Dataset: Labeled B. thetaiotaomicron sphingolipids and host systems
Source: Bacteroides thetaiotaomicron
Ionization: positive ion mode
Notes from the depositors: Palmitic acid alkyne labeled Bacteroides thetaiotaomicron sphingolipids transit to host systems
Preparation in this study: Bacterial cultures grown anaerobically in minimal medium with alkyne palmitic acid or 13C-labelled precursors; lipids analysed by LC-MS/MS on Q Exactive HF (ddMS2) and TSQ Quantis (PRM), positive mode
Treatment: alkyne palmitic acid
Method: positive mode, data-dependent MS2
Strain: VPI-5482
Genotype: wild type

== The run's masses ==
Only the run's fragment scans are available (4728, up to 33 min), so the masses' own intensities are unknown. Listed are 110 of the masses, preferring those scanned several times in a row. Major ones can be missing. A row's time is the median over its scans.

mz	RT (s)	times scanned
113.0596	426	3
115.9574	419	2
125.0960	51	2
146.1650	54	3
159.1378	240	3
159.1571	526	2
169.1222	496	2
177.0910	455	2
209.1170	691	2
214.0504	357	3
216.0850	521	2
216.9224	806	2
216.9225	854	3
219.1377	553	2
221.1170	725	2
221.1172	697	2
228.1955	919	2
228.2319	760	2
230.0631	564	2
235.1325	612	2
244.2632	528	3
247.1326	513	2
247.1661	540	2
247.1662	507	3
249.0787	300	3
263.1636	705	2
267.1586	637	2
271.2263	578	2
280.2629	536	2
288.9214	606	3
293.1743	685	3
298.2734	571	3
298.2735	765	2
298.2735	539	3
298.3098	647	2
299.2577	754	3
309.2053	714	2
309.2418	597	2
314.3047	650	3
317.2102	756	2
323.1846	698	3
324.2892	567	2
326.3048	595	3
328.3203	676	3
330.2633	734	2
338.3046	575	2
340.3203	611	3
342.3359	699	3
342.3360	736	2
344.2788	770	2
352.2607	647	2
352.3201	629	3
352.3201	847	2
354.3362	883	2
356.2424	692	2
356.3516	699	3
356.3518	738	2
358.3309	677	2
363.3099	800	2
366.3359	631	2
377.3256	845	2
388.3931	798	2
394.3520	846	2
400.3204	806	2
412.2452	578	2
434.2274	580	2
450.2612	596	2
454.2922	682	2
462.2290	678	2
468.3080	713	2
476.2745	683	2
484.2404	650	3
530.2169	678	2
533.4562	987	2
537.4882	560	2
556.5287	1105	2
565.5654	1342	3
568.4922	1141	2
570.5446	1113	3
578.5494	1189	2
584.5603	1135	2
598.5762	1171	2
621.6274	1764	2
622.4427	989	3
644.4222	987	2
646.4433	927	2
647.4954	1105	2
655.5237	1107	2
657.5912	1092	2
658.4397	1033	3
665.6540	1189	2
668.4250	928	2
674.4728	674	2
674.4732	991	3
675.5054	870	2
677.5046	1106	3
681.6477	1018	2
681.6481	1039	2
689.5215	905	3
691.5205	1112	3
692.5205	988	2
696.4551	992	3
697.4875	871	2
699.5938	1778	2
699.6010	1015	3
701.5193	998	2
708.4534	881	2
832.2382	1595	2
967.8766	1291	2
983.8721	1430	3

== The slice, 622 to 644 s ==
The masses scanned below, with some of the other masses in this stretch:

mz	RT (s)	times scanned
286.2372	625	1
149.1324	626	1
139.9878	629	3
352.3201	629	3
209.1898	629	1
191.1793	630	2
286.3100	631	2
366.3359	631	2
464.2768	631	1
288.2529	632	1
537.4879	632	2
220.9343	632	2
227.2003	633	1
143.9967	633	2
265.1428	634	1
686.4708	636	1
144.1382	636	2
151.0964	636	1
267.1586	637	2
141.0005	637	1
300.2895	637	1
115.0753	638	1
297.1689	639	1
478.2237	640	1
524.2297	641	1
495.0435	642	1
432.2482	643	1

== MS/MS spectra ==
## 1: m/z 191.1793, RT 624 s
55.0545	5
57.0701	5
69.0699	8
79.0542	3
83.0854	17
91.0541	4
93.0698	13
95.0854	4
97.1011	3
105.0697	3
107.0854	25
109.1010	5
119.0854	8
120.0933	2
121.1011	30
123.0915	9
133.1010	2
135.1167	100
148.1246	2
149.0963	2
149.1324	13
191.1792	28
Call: Composition C14H23+; not identified further.
Peaks: 191.1792 C14H23+ precursor | 149.1324 C11H17+ (C3H6 lost) | 135.1167 C10H15+ (C4H8 lost) | 121.1011 C9H13+ (C5H10 lost) | 119.0854 C9H11+ (C5H12 lost) | 109.1010 C8H13+ (C6H10 lost) | 107.0854 C8H11+ (C6H12 lost) | 93.0698 C7H9+ (C7H14 lost) | 83.0854 C6H11+ | 69.0699 C5H9+ | 57.0701 C4H9+ | 55.0545 C4H7+

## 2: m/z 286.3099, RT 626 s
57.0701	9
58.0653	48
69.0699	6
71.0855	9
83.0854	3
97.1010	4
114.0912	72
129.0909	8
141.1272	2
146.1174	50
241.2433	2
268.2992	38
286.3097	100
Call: Ion C18H40NO+, likely [M+H]+ of C18H39NO; structure open.

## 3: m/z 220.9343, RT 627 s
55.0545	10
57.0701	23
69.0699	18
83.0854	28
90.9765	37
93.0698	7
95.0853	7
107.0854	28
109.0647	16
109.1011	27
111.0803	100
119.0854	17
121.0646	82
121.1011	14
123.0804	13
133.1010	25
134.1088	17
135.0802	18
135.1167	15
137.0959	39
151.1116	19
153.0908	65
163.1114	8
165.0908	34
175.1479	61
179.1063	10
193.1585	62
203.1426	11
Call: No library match. No formula scored well.

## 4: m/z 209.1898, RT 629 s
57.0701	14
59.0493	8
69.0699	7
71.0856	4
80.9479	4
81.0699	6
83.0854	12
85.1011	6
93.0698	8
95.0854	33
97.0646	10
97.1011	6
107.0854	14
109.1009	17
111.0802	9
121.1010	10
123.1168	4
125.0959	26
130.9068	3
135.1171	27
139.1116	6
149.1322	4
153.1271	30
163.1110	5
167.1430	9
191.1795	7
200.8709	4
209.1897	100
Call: Composition C14H25O+; not identified further.
Peaks: 209.1897 C14H25O+ precursor | 191.1795 C14H23+ (H2O lost) | 167.1430 C11H19O+ (C3H6 lost) | 153.1271 C10H17O+ (C4H8 lost) | 149.1322 C11H17+ (C3H8O lost) | 139.1116 C9H15O+ (C5H10 lost) | 135.1171 C10H15+ (C4H10O lost) | 125.0959 C8H13O+ (C6H12 lost) | 123.1168 C9H15+ (C5H10O lost) | 121.1010 C9H13+ (C5H12O lost) | 111.0802 C7H11O+ (C7H14 lost) | 109.1009 C8H13+ | 107.0854 C8H11+ | 97.1011 C7H13+ | 97.0646 C6H9O+ | 95.0854 C7H11+ | 93.0698 C7H9+ | 85.1011 C6H13+ | 83.0854 C6H11+ | 81.0699 C6H9+ | 71.0856 C5H11+ | 69.0699 C5H9+ | 59.0493 C3H7O+ | 57.0701 C4H9+

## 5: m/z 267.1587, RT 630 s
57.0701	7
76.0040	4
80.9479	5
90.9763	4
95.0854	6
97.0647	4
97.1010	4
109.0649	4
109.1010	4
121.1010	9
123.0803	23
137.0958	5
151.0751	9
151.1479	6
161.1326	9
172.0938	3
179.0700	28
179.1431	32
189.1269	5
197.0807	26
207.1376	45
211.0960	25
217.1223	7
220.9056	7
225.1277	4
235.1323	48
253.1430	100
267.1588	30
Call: Ion C15H23O4+, likely [M+H]+ of C15H22O4; structure open.
Peaks: 267.1588 C15H23O4+ precursor | 253.1430 C14H21O4+ (CH2 lost) | 235.1323 C14H19O3+ (CH4O lost) | 217.1223 C14H17O2+ | 211.0960 C11H15O4+ (C4H8 lost) | 207.1376 C13H19O2+ (C2H4O2 lost) | 197.0807 C10H13O4+ (C5H10 lost) | 189.1269 C13H17O+ (C2H6O3 lost) | 179.1431 C12H19O+ (C3H4O3 lost) | 179.0700 C10H11O3+ (C5H12O lost) | 161.1326 C12H17+ | 151.1479 C11H19+ | 151.0751 C9H11O2+ | 137.0958 C9H13O+ | 123.0803 C8H11O+ | 121.1010 C9H13+ | 109.1010 C8H13+ | 95.0854 C7H11+ | 57.0701 C4H9+

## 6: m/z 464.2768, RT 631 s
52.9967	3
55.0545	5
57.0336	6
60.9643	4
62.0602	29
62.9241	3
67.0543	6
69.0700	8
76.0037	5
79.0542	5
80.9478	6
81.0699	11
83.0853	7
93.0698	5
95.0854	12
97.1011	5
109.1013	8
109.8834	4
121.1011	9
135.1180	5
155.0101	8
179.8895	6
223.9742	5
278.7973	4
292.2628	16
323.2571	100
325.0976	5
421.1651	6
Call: LPE 17:2, C22H42NO7P, [M+H]+; lysophosphatidylethanolamine by its class-specific fragments.
Peaks: 323.2571 C20H35O3+ | 292.2628 C19H34NO+ | 155.0101 C3H8O5P+ | 121.1011 C9H13+ | 109.1013 C8H13+ | 97.1011 C7H13+ | 95.0854 C7H11+ | 93.0698 C7H9+ | 83.0853 C6H11+ | 81.0699 C6H9+ | 79.0542 C6H7+ | 76.0037 CH2NO3+ | 69.0700 C5H9+ | 67.0543 C5H7+ | 62.0602 C2H8NO+ | 57.0336 C3H5O+ | 55.0545 C4H7+

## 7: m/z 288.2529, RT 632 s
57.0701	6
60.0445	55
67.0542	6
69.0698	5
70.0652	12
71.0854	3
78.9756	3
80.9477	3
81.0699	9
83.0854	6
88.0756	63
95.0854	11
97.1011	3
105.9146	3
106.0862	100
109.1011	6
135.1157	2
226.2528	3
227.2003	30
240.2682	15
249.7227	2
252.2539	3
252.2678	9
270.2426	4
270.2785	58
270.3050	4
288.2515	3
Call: [M+H]+ of C16H33NO3; probably Lauryl diethanolamide, CCCCCCCCCCCC(=O)N(CCO)CCO or a near isomer. Class: Fatty Acyls.
Peaks: 288.2515 C16H34NO3+ precursor | 270.2426 C16H32NO2+ (H2O lost) | 227.2003 C14H27O2+ (C2H7NO lost) | 109.1011 C8H13+ | 106.0862 C4H12NO2+ | 95.0854 C7H11+ | 88.0756 C4H10NO+ | 83.0854 C6H11+ | 81.0699 C6H9+ | 70.0652 C4H8N+ | 69.0698 C5H9+ | 67.0542 C5H7+ | 60.0445 C2H6NO+ | 57.0701 C4H9+

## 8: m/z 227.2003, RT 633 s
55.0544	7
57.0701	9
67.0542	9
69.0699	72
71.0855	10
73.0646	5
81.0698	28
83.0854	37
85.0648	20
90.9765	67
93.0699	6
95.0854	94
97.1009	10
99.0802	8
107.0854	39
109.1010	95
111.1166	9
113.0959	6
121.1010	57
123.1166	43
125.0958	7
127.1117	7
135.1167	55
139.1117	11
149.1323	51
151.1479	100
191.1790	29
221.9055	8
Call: Composition C14H27O2+; not identified further.
Peaks: 191.1790 C14H23+ (2 H2O lost) | 151.1479 C11H19+ (C3H8O2 lost) | 149.1323 C11H17+ | 139.1117 C9H15O+ (C5H12O lost) | 127.1117 C8H15O+ | 125.0958 C8H13O+ | 123.1166 C9H15+ | 121.1010 C9H13+ | 113.0959 C7H13O+ | 111.1166 C8H15+ | 109.1010 C8H13+ | 107.0854 C8H11+ | 99.0802 C6H11O+ | 97.1009 C7H13+ | 95.0854 C7H11+ | 93.0699 C7H9+ | 85.0648 C5H9O+ | 83.0854 C6H11+ | 81.0698 C6H9+ | 73.0646 C4H9O+ | 71.0855 C5H11+ | 69.0699 C5H9+ | 67.0542 C5H7+ | 57.0701 C4H9+ | 55.0544 C4H7+

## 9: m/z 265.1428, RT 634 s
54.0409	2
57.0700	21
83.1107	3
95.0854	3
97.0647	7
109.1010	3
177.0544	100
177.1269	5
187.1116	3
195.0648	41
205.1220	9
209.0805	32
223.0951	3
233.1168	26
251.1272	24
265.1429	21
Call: Ion C15H21O4+, likely [M+H]+ of C15H20O4; structure open.
Chance of each structure for C15H20O4 [M+H]+: COC(=O)c1c(O)c(C)c(C)c2c1CCC(C)(C)O2, p=16% | none of these, p=84%
Peaks: 265.1429 C15H21O4+ precursor | 251.1272 C14H19O4+ (CH2 lost) | 233.1168 C14H17O3+ (CH4O lost) | 209.0805 C11H13O4+ (C4H8 lost) | 205.1220 C13H17O2+ (C2H4O2 lost) | 195.0648 C10H11O4+ (C5H10 lost) | 177.1269 C12H17O+ (C3H4O3 lost) | 177.0544 C10H9O3+ (C5H12O lost) | 97.0647 C6H9O+ | 57.0700 C4H9+

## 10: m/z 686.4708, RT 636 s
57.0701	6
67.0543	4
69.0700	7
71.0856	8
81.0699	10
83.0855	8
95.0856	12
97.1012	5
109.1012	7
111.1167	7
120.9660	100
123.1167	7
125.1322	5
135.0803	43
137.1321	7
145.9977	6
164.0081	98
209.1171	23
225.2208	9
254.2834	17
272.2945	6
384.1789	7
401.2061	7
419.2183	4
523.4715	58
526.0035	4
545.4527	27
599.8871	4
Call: Composition C35H70NNaO8P+; not identified further. Class: Glycerophospholipids.
Peaks: 545.4527 C33H62NaO4+ | 523.4715 C33H63O4+ | 419.2183 C20H36O7P+ | 401.2061 C18H35NaO6P+ | 272.2945 C17H38NO+ | 254.2834 C17H36N+ | 225.2208 C15H29O+ | 209.1171 C12H17O3+ | 164.0081 C2H8NNaO4P+ | 145.9977 C2H6NNaO3P+ | 137.1321 C10H17+ | 135.0803 C9H11O+ | 125.1322 C9H17+ | 123.1167 C9H15+ | 111.1167 C8H15+ | 109.1012 C8H13+ | 97.1012 C7H13+ | 95.0856 C7H11+ | 83.0855 C6H11+ | 81.0699 C6H9+ | 71.0856 C5H11+ | 69.0700 C5H9+ | 57.0701 C4H9+

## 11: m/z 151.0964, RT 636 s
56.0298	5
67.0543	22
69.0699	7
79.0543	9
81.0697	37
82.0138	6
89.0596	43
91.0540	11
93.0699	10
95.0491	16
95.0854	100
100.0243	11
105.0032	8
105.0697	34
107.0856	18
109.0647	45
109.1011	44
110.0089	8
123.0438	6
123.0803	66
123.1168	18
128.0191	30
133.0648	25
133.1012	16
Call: Ion C6H15O4+, likely [M+H]+ of C6H14O4; structure open.

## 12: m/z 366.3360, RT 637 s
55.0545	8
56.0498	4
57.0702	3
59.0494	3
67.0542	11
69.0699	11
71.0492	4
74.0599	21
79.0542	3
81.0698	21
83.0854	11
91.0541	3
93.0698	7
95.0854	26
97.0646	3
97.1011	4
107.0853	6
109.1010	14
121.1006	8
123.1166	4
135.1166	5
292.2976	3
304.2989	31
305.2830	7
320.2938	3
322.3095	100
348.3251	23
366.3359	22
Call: Composition C23H44NO2+; not identified further.
Peaks: 366.3359 C23H44NO2+ precursor | 348.3251 C23H42NO+ (H2O lost) | 322.3095 C21H40NO+ (C2H4O lost) | 305.2830 C21H37O+ (C2H7NO lost) | 304.2989 C21H38N+ (C2H6O2 lost) | 135.1166 C10H15+ | 121.1006 C9H13+ | 109.1010 C8H13+ | 107.0853 C8H11+ | 95.0854 C7H11+ | 93.0698 C7H9+ | 83.0854 C6H11+ | 81.0698 C6H9+ | 74.0599 C3H8NO+ | 69.0699 C5H9+ | 67.0542 C5H7+ | 56.0498 C3H6N+ | 55.0545 C4H7+

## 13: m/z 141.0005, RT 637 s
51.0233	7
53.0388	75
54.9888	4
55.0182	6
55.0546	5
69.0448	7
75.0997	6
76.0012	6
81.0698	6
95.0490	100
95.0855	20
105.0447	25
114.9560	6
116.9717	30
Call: Composition C6H5O2S+; not identified further. Another ion of the same compound would help confirm this. Some main peaks are unassigned, so the spectrum may be mixed.

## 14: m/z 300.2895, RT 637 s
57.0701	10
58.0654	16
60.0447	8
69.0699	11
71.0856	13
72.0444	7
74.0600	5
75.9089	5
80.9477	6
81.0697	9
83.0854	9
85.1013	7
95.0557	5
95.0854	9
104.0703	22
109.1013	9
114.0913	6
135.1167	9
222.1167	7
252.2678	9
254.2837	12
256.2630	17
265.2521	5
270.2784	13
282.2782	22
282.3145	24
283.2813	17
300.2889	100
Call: Ion C18H38NO2+, likely [M+H]+ of C18H37NO2; structure open.
Peaks: 300.2889 C18H38NO2+ precursor | 282.2782 C18H36NO+ (H2O lost) | 270.2784 C17H36NO+ (CH2O lost) | 265.2521 C18H33O+ (H2O + NH3 lost) | 256.2630 C16H34NO+ (C2H4O lost) | 254.2837 C17H36N+ (CH2O2 lost) | 252.2678 C17H34N+ (CH4O2 lost) | 135.1167 C10H15+ | 114.0913 C6H12NO+ | 109.1013 C8H13+ | 104.0703 C4H10NO2+ | 95.0854 C7H11+ | 85.1013 C6H13+ | 83.0854 C6H11+ | 81.0697 C6H9+ | 74.0600 C3H8NO+ | 72.0444 C3H6NO+ | 71.0856 C5H11+ | 69.0699 C5H9+ | 60.0447 C2H6NO+ | 58.0654 C3H8N+ | 57.0701 C4H9+

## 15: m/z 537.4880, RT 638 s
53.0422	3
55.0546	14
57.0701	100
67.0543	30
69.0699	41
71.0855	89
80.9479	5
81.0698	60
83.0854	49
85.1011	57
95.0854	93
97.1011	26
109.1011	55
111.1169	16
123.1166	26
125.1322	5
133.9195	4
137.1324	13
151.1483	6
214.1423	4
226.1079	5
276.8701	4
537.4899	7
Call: Ion formula probably C34H65O4+.
Peaks: 537.4899 C34H65O4+ precursor | 151.1483 C11H19+ | 137.1324 C10H17+ | 125.1322 C9H17+ | 123.1166 C9H15+ | 111.1169 C8H15+ | 109.1011 C8H13+ | 97.1011 C7H13+ | 95.0854 C7H11+ | 85.1011 C6H13+ | 83.0854 C6H11+ | 81.0698 C6H9+ | 71.0855 C5H11+ | 69.0699 C5H9+ | 67.0543 C5H7+ | 57.0701 C4H9+ | 55.0546 C4H7+

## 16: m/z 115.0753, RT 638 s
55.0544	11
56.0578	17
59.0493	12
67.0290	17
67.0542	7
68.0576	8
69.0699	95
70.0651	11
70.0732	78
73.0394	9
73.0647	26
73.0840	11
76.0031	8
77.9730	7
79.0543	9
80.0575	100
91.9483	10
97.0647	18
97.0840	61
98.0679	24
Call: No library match. No formula scored well. Mass differences fit H2O to 97.0647, C2H2O to 73.0647, CH2O2 to 69.0699, C2H4O2 to 55.0544. By mass alone: 97.0647 C6H9O+, 73.0647 C4H9O+, 73.0394 C2H5N2O+, 70.0651 C4H8N+, 69.0699 C5H9+, 67.0542 C5H7+, 59.0493 C3H7O+, 55.0544 C4H7+.

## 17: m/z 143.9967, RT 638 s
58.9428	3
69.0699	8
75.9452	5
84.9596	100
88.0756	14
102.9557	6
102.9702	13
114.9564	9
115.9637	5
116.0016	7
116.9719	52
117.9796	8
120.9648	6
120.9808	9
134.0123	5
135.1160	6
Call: Likely inorganic or metal-containing ion.

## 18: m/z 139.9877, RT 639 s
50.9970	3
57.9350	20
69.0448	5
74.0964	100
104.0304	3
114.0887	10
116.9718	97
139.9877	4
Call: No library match. No formula scored well.

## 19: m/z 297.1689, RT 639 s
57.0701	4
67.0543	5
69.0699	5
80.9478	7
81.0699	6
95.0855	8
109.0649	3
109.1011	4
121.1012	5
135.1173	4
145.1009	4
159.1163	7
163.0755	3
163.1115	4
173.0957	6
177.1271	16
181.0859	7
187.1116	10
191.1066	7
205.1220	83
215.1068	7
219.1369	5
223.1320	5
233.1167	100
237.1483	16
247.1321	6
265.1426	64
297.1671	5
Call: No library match. Ranked ion formulas (unconfirmed): C16H25O5+ 0.55. The first would be C16H24O5 as [M+H]+. Assuming C16H25O5+: peaks explained: 265.1426 C15H21O4+, 247.1321 C15H19O3+, 237.1483 C14H21O3+, 233.1167 C14H17O3+, 223.1320 C13H19O3+, 219.1369 C14H19O2+, 215.1068 C14H15O2+, 205.1220 C13H17O2+, 191.1066 C12H15O2+, 187.1116 C13H15O+, 181.0859 C10H13O3+, 177.1271 C12H17O+, 159.1163 C12H15+, 145.1009 C11H13+, 121.1012 C9H13+, 109.1011 C8H13+, 95.0855 C7H11+, 81.0699 C6H9+, 69.0699 C5H9+, 67.0543 C5H7+. Mass differences fit CH4O to 265.1426, C2H4O2 to 237.1483.

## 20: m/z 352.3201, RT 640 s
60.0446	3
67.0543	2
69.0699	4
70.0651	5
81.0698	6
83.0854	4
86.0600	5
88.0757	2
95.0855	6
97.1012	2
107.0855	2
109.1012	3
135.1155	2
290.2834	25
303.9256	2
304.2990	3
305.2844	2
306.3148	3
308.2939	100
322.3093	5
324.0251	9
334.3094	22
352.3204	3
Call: Composition C22H42NO2+; not identified further.
Peaks: 352.3204 C22H42NO2+ precursor | 334.3094 C22H40NO+ (H2O lost) | 322.3093 C21H40NO+ (CH2O lost) | 308.2939 C20H38NO+ (C2H4O lost) | 290.2834 C20H36N+ (C2H6O2 lost) | 95.0855 C7H11+ | 86.0600 C4H8NO+ | 81.0698 C6H9+ | 70.0651 C4H8N+

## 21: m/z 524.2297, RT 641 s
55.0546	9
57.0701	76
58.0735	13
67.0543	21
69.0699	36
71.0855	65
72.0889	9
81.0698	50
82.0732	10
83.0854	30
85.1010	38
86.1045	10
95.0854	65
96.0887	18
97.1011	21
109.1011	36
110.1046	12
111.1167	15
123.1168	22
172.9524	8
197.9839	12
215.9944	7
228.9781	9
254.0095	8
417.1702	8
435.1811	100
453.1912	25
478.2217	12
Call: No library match. No formula scored well. By mass alone: 123.1168 C9H15+, 111.1167 C8H15+, 109.1011 C8H13+, 97.1011 C7H13+, 95.0854 C7H11+, 85.1010 C6H13+, 83.0854 C6H11+, 81.0698 C6H9+, 71.0855 C5H11+, 69.0699 C5H9+, 67.0543 C5H7+, 57.0701 C4H9+, 55.0546 C4H7+.

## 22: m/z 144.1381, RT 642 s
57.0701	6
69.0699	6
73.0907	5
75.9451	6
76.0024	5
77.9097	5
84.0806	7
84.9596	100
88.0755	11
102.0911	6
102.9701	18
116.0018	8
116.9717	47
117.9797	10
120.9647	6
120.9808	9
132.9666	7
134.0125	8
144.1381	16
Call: Ion C8H18NO+, likely [M+H]+ of C8H17NO; structure open. Some main peaks are unassigned, so the spectrum may be mixed.

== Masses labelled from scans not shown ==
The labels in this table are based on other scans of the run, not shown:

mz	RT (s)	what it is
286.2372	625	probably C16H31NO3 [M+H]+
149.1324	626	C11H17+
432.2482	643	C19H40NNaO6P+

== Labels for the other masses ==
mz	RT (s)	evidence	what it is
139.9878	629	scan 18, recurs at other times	unlabelled (perhaps background, or a peak's tail)
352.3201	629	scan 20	C22H42NO2+
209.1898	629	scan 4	C14H25O+
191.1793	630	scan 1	C14H23+
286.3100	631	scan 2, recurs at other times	probably C18H39NO [M+H]+ (perhaps background, or a peak's tail)
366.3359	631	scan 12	C23H44NO2+
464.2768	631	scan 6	LPE 17:2, C22H42NO7P [M+H]+
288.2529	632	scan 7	likely Lauryl diethanolamide or an isomer, C16H33NO3 [M+H]+, usually a lab contaminant
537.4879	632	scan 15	tentatively C34H65O4+
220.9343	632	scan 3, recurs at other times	unlabelled (perhaps background, or a peak's tail)
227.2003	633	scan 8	C14H27O2+
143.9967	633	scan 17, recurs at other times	probably an inorganic or metal-containing ion (perhaps background, or a peak's tail)
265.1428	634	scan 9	probably C15H20O4 [M+H]+
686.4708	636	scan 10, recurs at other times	C35H70NNaO8P+ (perhaps background, or a peak's tail)
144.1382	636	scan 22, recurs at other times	probably C8H17NO [M+H]+ (the spectrum may be mixed) (perhaps background, or a peak's tail)
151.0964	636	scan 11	probably C6H14O4 [M+H]+
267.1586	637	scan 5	probably C15H22O4 [M+H]+
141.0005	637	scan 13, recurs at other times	probably C6H5O2S+ (the spectrum may be mixed) (perhaps background, or a peak's tail)
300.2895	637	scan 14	probably C18H37NO2 [M+H]+
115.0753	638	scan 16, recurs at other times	unlabelled (perhaps background, or a peak's tail)
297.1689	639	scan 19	unlabelled
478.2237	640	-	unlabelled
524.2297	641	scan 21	unlabelled
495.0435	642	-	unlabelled